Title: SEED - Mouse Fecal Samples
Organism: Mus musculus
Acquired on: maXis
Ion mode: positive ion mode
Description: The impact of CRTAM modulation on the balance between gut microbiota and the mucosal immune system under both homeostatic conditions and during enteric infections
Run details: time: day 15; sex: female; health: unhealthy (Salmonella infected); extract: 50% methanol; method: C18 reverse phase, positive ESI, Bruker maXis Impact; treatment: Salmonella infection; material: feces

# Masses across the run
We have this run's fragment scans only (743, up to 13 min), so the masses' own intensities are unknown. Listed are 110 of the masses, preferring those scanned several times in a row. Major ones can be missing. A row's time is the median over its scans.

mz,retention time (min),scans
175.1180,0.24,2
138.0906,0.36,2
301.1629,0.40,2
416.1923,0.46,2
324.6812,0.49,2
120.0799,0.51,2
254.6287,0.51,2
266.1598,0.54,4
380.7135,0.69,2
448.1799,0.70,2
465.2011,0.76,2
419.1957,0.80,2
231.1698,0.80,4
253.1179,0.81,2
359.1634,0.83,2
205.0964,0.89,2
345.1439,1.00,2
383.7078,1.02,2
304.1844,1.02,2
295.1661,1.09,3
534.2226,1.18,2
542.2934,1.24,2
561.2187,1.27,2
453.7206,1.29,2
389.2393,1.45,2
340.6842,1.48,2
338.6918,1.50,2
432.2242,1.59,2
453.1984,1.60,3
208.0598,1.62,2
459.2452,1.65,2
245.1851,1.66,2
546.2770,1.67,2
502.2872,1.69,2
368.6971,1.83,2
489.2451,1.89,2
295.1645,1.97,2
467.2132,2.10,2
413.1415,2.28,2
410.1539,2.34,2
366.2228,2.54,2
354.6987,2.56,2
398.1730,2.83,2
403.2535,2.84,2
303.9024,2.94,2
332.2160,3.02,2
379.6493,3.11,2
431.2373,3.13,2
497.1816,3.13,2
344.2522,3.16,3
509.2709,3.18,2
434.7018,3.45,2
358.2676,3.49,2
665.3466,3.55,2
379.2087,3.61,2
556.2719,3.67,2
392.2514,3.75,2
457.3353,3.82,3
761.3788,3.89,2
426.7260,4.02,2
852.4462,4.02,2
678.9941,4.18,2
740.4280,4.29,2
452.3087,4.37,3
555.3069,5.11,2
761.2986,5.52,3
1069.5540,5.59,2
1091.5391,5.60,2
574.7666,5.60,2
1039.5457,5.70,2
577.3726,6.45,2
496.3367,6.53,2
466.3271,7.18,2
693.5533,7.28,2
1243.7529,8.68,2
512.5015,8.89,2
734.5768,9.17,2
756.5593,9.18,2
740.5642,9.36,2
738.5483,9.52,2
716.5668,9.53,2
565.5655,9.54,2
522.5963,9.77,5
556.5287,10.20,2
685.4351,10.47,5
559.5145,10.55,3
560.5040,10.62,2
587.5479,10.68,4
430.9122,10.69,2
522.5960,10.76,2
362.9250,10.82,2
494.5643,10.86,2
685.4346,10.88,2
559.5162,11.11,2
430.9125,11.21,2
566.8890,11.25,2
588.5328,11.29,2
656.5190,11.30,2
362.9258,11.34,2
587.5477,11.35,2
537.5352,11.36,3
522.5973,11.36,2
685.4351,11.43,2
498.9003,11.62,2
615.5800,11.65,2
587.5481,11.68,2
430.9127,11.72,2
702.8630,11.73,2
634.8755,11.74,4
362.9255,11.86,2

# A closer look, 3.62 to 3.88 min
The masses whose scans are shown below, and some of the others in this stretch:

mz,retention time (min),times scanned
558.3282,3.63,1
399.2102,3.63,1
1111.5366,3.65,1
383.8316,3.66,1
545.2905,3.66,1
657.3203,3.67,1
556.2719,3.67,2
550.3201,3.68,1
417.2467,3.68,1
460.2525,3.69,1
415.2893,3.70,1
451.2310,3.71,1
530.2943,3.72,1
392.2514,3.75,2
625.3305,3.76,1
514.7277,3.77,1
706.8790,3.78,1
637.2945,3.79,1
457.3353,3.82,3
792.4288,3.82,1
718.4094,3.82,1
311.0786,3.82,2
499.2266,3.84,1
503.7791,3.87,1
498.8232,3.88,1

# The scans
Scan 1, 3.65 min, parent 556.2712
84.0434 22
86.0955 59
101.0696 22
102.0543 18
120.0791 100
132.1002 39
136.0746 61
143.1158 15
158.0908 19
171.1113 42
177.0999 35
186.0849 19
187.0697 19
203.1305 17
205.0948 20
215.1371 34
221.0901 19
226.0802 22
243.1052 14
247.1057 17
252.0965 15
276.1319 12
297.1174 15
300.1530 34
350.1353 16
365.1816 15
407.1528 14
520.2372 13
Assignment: Small ions: 102.0543 C4H8NO2+, 101.0696 C4H9N2O+, 86.0955 C5H12N+, 84.0434 C4H6NO+. Often a marker: 86.0955 (leucine or isoleucine immonium), 84.0434 (glutamate or glutamine fragment); isomers are possible.

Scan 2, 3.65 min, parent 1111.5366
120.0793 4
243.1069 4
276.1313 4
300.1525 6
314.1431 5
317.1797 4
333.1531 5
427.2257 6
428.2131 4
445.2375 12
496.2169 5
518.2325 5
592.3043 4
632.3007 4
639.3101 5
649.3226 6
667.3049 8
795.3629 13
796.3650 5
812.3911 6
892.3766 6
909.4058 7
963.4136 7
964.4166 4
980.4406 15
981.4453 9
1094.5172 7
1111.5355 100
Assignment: No annotation.

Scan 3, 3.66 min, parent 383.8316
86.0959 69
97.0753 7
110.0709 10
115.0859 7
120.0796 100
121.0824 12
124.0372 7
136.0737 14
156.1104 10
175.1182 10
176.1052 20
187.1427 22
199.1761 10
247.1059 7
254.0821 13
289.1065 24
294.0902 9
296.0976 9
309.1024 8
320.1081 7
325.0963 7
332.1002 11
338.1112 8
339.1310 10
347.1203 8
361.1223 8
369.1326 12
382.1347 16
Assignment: Small ions: 115.0859 C5H11N2O+, 97.0753 C5H9N2+, 86.0959 C5H12N+. Often a marker: 86.0959 (leucine or isoleucine immonium); isomers are possible.

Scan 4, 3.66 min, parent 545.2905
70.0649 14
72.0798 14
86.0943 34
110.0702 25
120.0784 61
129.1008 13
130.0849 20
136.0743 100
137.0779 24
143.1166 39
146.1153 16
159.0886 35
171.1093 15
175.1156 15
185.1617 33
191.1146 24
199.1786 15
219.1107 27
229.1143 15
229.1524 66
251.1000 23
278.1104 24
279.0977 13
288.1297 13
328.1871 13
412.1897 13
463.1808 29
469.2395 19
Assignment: Best ion formula, uncertain: C23H41N6O9+. The call may need more than this one scan.
Peak formulas, by exact mass:
  70.0649 C4H8N+
  72.0798 C4H10N+
  110.0702 C5H8N3+
  129.1008 C6H13N2O+
  130.0849 C6H12NO2+
  136.0743 C8H10NO+
  143.1166 C7H15N2O+
  199.1786 C11H23N2O+
  219.1107 C12H15N2O2+
  229.1143 C8H15N5O3+•
  229.1524 C11H21N2O3+
  251.1000 C12H15N2O4+
  278.1104 C13H16N3O4+
  328.1871 C20H26NO3+
  469.2395 C20H33N6O7+

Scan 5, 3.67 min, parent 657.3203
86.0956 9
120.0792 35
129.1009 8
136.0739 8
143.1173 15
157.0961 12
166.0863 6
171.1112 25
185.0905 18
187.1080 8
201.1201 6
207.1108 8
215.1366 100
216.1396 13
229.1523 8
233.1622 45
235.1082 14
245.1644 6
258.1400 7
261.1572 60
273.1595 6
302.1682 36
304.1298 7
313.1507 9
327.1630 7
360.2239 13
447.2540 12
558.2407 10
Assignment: Small ions: 143.1173 C7H15N2O+, 86.0956 C5H12N+. Formula candidates: C31H49N2O13+ 0.08.

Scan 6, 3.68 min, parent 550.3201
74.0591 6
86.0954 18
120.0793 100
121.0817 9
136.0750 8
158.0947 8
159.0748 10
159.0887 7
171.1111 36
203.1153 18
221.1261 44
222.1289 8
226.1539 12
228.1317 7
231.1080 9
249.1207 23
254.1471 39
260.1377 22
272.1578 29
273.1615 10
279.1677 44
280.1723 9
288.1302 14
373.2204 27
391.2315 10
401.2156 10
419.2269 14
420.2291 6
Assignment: Ion C27H44N5O7+, likely [M+H]+ of C27H43N5O7; structure open. Class: Polypeptides.
Candidates for C27H43N5O7 [M+H]+, with the chance of each:
  CC(C)CC(N)C(=O)NCC(=O)NC(C(=O)NC(Cc1ccccc1)C(=O)NC(CC(C)C)C(=O)O)C(C)O (in silico), p=0.10
  CCC(C)C(NC(=O)C(Cc1ccccc1)NC(=O)C(NC(=O)CNC(=O)C(N)CC(C)C)C(C)O)C(=O)O (in silico), p=0.07
  none of these, p=0.83
Peak formulas, by exact mass:
  74.0591 C3H8NO+
  86.0954 C5H12N+
  136.0750 C8H10NO+
  158.0947 C11H12N+
  159.0748 C6H11N2O3+
  171.1111 C8H15N2O2+
  203.1153 C12H15N2O+
  221.1261 C12H17N2O2+
  226.1539 C11H20N3O2+
  228.1317 C10H18N3O3+
  231.1080 C8H15N4O4+
  249.1207 C13H17N2O3+
  254.1471 C12H20N3O3+
  260.1377 C14H18N3O2+
  272.1578 C12H22N3O4+
  279.1677 C15H23N2O3+
  391.2315 C20H31N4O4+
  401.2156 C21H29N4O4+

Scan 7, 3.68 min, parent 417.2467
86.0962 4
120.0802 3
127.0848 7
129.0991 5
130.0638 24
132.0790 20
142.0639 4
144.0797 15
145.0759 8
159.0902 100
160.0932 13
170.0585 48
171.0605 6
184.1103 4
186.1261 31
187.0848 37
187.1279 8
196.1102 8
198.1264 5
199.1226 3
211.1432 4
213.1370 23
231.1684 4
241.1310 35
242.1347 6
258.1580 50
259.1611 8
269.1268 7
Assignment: [M+H]+ of C22H32N4O4; a weak lead is CC(C)CC(NC(=O)C(NC(=O)C(N)Cc1c[nH]c2ccccc12)C(C)C)C(=O)O or something close to it.
Candidates for C22H32N4O4 [M+H]+, with the chance of each:
  CC(C)CC(NC(=O)C(NC(=O)C(N)Cc1c[nH]c2ccccc12)C(C)C)C(=O)O, p=0.24
  CCC(C)C(NC(=O)C(NC(=O)C(N)Cc1c[nH]c2ccccc12)C(C)C)C(=O)O, p=0.07
  none of these, p=0.69
Peak formulas, by exact mass:
  127.0848 C6H11N2O+
  130.0638 C9H8N+
  132.0790 C9H10N+
  144.0797 C10H10N+
  145.0759 C9H9N2+
  159.0902 C10H11N2+
  170.0585 C11H8NO+
  186.1261 C13H16N+
  187.0848 C11H11N2O+
  196.1102 C14H14N+
  198.1264 C14H16N+
  213.1370 C14H17N2+
  241.1310 C15H17N2O+
  258.1580 C15H20N3O+
  269.1268 C16H17N2O2+

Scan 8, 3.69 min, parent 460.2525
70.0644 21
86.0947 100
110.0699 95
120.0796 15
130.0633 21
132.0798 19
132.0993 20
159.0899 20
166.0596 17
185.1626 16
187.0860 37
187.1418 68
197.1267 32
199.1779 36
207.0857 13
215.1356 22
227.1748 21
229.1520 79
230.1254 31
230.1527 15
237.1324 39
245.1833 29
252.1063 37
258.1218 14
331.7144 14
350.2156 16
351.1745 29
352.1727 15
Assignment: Small ions: 159.0899 C10H11N2+, 132.0798 C9H10N+, 110.0699 C5H8N3+, 86.0947 C5H12N+, 70.0644 C4H8N+. Often a marker: 159.0899 (tryptophan immonium), 110.0699 (histidine immonium), 86.0947 (leucine or isoleucine immonium); isomers are possible.

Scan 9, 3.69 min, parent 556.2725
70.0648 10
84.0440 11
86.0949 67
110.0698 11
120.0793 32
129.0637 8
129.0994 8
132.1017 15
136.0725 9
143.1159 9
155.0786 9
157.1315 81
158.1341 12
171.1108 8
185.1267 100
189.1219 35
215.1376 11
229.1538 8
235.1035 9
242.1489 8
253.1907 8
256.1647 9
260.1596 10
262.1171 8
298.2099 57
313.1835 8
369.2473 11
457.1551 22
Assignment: Small ions: 132.1017 C6H14NO2+, 110.0698 C5H8N3+, 86.0949 C5H12N+, 84.0440 C4H6NO+, 70.0648 C4H8N+. Often a marker: 86.0949 (leucine or isoleucine immonium); isomers are possible.

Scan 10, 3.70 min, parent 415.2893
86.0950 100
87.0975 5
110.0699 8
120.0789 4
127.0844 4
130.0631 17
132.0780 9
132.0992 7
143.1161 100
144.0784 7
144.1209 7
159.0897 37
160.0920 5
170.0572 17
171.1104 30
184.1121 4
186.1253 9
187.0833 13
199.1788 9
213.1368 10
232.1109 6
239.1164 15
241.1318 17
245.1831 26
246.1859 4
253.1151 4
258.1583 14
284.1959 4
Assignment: Ion C20H39N4O5+, likely [M+H]+ of C20H38N4O5; structure open.
Peak formulas, by exact mass:
  86.0950 C5H12N+
  110.0699 C5H8N3+
  130.0631 C9H8N+
  143.1161 C7H15N2O+
  159.0897 C10H11N2+
  171.1104 C8H15N2O2+
  186.1253 C13H16N+
  199.1788 C11H23N2O+
  213.1368 C14H17N2+
  245.1831 C12H25N2O3+
  258.1583 C17H22O2+•

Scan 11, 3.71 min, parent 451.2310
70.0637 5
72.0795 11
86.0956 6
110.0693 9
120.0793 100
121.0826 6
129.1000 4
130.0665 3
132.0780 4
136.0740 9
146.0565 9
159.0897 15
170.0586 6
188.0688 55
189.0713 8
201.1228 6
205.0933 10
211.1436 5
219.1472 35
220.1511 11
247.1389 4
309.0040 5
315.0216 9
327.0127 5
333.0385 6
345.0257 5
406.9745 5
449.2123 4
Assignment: [M+H]+ of C25H30N4O4; a weak lead is CC(C)C(N)C(=O)NC(Cc1ccccc1)C(=O)NC(Cc1c[nH]c2ccccc12)C(=O)O or something close to it.
Peak formulas, by exact mass:
  70.0637 C4H8N+
  72.0795 C4H10N+
  86.0956 C5H12N+
  136.0740 C8H10NO+
  159.0897 C10H11N2+
  170.0586 C11H8NO+
  188.0688 C11H10NO2+
  201.1228 C9H17N2O3+
  211.1436 C11H19N2O2+
  219.1472 C13H19N2O+

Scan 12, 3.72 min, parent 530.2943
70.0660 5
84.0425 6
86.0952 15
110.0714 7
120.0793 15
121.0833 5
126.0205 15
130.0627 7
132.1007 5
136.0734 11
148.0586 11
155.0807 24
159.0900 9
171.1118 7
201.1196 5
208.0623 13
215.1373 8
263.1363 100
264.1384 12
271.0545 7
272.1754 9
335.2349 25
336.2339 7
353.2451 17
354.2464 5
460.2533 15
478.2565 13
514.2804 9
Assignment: Ion C27H40N5O6+, likely [M+H]+ of C27H39N5O6; structure open. This scan alone may not settle the call.
Candidates for C27H39N5O6 [M+H]+, with the chance of each:
  CCC(C)C(NC(=O)C1CCCN1C(=O)C(Cc1ccccc1)NC(=O)C1CCCN1C(=O)CN)C(=O)O, p=0.40
  CC(C)CC(NC(=O)C1CCCN1C(=O)C(Cc1ccccc1)NC(=O)C1CCCN1C(=O)CN)C(=O)O, p=0.17
  none of these, p=0.43
Peak formulas, by exact mass:
  86.0952 C5H12N+
  110.0714 C5H8N3+
  132.1007 C6H14NO2+
  136.0734 C6H8N4+•
  148.0586 C5H10NO4+
  155.0807 C7H11N2O2+
  159.0900 C10H11N2+
  171.1118 C8H15N2O2+
  208.0623 C13H8N2O+•
  215.1373 C10H19N2O3+
  263.1363 C14H19N2O3+
  335.2349 C24H31O+
  353.2451 C24H33O2+
  460.2533 C23H34N5O5+
  478.2565 C27H34N4O4+•

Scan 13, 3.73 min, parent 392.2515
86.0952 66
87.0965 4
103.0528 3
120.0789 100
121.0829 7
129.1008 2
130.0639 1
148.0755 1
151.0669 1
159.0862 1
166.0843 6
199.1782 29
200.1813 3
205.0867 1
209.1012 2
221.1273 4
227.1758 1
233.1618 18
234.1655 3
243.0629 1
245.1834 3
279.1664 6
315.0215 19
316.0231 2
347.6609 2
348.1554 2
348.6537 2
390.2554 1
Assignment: [M+H]+ of C21H33N3O4; a weak lead is Phe-Leu-Ile, CCC(C)C(NC(=O)C(CC(C)C)NC(=O)C(N)Cc1ccccc1)C(=O)O or something close to it. Class: Polypeptides.
Peak formulas, by exact mass:
  86.0952 C5H12N+
  166.0843 C9H12NO2+
  199.1782 C11H23N2O+
  221.1273 C12H17N2O2+
  233.1618 C14H21N2O+
  279.1664 C15H23N2O3+

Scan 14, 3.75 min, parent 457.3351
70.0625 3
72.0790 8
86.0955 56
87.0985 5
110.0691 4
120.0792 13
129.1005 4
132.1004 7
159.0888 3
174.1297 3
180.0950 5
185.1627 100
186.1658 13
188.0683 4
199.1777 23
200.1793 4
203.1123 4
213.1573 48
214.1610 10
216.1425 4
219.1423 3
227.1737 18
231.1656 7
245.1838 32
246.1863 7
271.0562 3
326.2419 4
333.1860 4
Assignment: Ion C23H45N4O5+, likely [M+H]+ of C23H44N4O5; structure open.
Peak formulas, by exact mass:
  86.0955 C5H12N+
  132.1004 C6H14NO2+
  185.1627 C10H21N2O+
  199.1777 C11H23N2O+
  213.1573 C11H21N2O2+
  227.1737 C12H23N2O2+
  245.1838 C12H25N2O3+

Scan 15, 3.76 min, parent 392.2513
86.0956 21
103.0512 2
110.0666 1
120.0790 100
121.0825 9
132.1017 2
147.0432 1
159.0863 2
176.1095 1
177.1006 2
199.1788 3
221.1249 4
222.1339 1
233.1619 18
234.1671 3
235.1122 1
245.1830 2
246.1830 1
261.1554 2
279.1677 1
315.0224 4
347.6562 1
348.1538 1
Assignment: [M+H]+ of C21H33N3O4; a weak lead is Phe-Leu-Ile, CCC(C)C(NC(=O)C(CC(C)C)NC(=O)C(N)Cc1ccccc1)C(=O)O or something close to it.
Peak formulas, by exact mass:
  86.0956 C5H12N+
  233.1619 C14H21N2O+

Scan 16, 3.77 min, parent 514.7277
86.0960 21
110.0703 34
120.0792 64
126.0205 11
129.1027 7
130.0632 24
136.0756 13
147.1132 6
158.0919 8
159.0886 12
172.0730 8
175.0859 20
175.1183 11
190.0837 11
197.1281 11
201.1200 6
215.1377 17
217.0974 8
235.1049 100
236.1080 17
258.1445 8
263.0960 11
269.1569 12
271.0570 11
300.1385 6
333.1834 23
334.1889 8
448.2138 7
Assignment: Small ions: 136.0756 C8H10NO+, 86.0960 C5H12N+. Often a marker: 86.0960 (leucine or isoleucine immonium); isomers are possible.

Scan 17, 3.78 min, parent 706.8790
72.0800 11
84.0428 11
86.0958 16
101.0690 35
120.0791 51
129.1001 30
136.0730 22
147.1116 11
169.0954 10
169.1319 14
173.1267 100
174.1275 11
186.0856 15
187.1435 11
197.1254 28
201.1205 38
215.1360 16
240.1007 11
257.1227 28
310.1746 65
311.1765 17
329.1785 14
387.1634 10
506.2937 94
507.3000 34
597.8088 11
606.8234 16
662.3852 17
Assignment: Small ions: 101.0690 C4H9N2O+, 86.0958 C5H12N+, 72.0800 C4H10N+. Often a marker: 86.0958 (leucine or isoleucine immonium); isomers are possible.

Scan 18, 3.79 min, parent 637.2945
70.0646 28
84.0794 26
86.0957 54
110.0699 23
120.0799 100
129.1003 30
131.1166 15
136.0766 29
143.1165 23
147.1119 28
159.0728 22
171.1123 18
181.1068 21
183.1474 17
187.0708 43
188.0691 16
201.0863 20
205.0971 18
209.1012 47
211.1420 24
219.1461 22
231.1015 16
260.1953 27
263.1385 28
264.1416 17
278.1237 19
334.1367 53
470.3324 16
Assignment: Small ions: 110.0699 C5H8N3+, 86.0957 C5H12N+, 84.0794 C5H10N+, 70.0646 C4H8N+. Often a marker: 110.0699 (histidine immonium), 86.0957 (leucine or isoleucine immonium), 84.0794 (lysine or pipecolate immonium); isomers are possible.

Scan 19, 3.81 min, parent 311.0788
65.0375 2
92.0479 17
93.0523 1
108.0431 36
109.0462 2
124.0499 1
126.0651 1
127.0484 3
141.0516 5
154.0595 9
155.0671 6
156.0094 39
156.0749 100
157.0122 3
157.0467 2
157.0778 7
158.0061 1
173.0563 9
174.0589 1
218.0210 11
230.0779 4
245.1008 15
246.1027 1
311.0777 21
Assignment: [M+H]+ of C12H14N4O4S, probably Sulfadimethoxine, COc1cc(NS(=O)(=O)c2ccc(N)cc2)nc(OC)n1.
Candidates for C12H14N4O4S [M+H]+, with the chance of each:
  Sulfadimethoxine, COc1cc(NS(=O)(=O)c2ccc(N)cc2)nc(OC)n1, p=0.79
  sulphamoprine, COc1cc(OC)nc(NS(=O)(=O)c2ccc(N)cc2)n1, p=0.09
  Sulfadoxine, COc1ncnc(NS(=O)(=O)c2ccc(N)cc2)c1OC, p=0.05
  none of these, p=0.07
Peak formulas, by exact mass:
  92.0479 C6H6N+ (*c1ccc(N)cc1)
  108.0431 C6H6NO+
  154.0595 C6H8N3O2+ (*Nc1cc(OC)nc(OC)n1)
  156.0094 C6H6NO2S+ (*S(=O)(=O)c1ccc(N)cc1)
  156.0749 C6H10N3O2+ (*Nc1cc(OC)nc(OC)n1)
  218.0210 C6H8N3O4S+ (*S(=O)(=O)Nc1cc(OC)nc(OC)n1)
  245.1008 C12H13N4O2+
  311.0777 C12H15N4O4S+ precursor

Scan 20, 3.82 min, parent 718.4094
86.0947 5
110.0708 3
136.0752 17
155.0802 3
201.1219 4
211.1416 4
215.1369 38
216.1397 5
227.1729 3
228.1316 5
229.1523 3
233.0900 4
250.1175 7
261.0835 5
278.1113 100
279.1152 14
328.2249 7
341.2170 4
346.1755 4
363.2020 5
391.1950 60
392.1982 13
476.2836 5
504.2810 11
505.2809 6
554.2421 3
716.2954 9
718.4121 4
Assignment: Ion C35H56N7O9+, likely [M+H]+ of C35H55N7O9; structure open.
Peak formulas, by exact mass:
  86.0947 C5H12N+
  136.0752 C8H10NO+
  215.1369 C10H19N2O3+
  228.1316 C10H18N3O3+
  233.0900 C12H13N2O3+
  250.1175 C12H16N3O3+
  328.2249 C21H30NO2+
  341.2170 C16H29N4O4+
  504.2810 C25H38N5O6+
  505.2809 C22H41N4O9+
  718.4121 C35H56N7O9+ precursor

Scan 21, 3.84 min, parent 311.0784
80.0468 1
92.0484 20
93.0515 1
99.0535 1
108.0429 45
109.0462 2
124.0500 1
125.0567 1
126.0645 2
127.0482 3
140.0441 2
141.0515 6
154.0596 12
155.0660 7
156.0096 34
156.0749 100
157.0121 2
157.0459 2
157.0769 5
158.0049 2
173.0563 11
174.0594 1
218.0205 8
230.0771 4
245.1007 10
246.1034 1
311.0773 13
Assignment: [M+H]+ of C12H14N4O4S, probably Sulfadimethoxine, COc1cc(NS(=O)(=O)c2ccc(N)cc2)nc(OC)n1.
Candidates for C12H14N4O4S [M+H]+, with the chance of each:
  Sulfadimethoxine, COc1cc(NS(=O)(=O)c2ccc(N)cc2)nc(OC)n1, p=0.79
  sulphamoprine, COc1cc(OC)nc(NS(=O)(=O)c2ccc(N)cc2)n1, p=0.09
  Sulfadoxine, COc1ncnc(NS(=O)(=O)c2ccc(N)cc2)c1OC, p=0.05
  none of these, p=0.07
Peak formulas, by exact mass:
  92.0484 C6H6N+ (*c1ccc(N)cc1)
  108.0429 C6H6NO+
  154.0596 C6H8N3O2+ (*Nc1cc(OC)nc(OC)n1)
  156.0096 C6H6NO2S+ (*S(=O)(=O)c1ccc(N)cc1)
  156.0749 C6H10N3O2+ (*Nc1cc(OC)nc(OC)n1)
  173.0563 C9H7N3O+•
  218.0205 C6H8N3O4S+ (*S(=O)(=O)Nc1cc(OC)nc(OC)n1)
  245.1007 C12H13N4O2+
  311.0773 C12H15N4O4S+ precursor

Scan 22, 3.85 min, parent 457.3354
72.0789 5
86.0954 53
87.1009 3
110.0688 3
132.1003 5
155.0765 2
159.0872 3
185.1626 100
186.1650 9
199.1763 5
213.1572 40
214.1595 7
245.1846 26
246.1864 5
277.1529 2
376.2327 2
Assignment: Ion formula C23H45N4O5+; adduct and structure open.
Peak formulas, by exact mass:
  86.0954 C5H12N+
  132.1003 C6H14NO2+
  185.1626 C10H21N2O+
  213.1572 C11H21N2O2+
  245.1846 C12H25N2O3+

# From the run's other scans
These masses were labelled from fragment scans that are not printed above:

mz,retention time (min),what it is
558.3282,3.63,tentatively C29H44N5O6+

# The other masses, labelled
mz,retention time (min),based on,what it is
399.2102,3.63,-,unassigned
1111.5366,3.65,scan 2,unassigned
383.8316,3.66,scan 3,unassigned
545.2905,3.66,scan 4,tentatively C23H41N6O9+
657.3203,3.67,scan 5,unassigned
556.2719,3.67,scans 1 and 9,unassigned
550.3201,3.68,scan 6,probably C27H43N5O7 [M+H]+
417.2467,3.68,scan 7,"tentatively CC(C)CC(NC(=O)C(NC(=O)C(N)Cc1c[nH]c2ccccc12)C(C)C)C(=O)O or an isomer, C22H32N4O4 [M+H]+"
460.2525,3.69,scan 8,unassigned
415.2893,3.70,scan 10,probably C20H38N4O5 [M+H]+
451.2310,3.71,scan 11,"tentatively CC(C)C(N)C(=O)NC(Cc1ccccc1)C(=O)NC(Cc1c[nH]c2ccccc12)C(=O)O or an isomer, C25H30N4O4 [M+H]+"
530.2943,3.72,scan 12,probably C27H39N5O6 [M+H]+
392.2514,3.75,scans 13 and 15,"tentatively Phe-Leu-Ile or an isomer, C21H33N3O4 [M+H]+"
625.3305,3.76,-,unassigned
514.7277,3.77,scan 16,unassigned
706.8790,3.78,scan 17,unassigned
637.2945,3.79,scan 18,unassigned
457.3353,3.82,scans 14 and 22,probably C23H44N4O5 [M+H]+
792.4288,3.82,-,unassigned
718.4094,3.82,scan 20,probably C35H55N7O9 [M+H]+
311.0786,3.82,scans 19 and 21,"likely Sulfadimethoxine, C12H14N4O4S [M+H]+, often an added standard"
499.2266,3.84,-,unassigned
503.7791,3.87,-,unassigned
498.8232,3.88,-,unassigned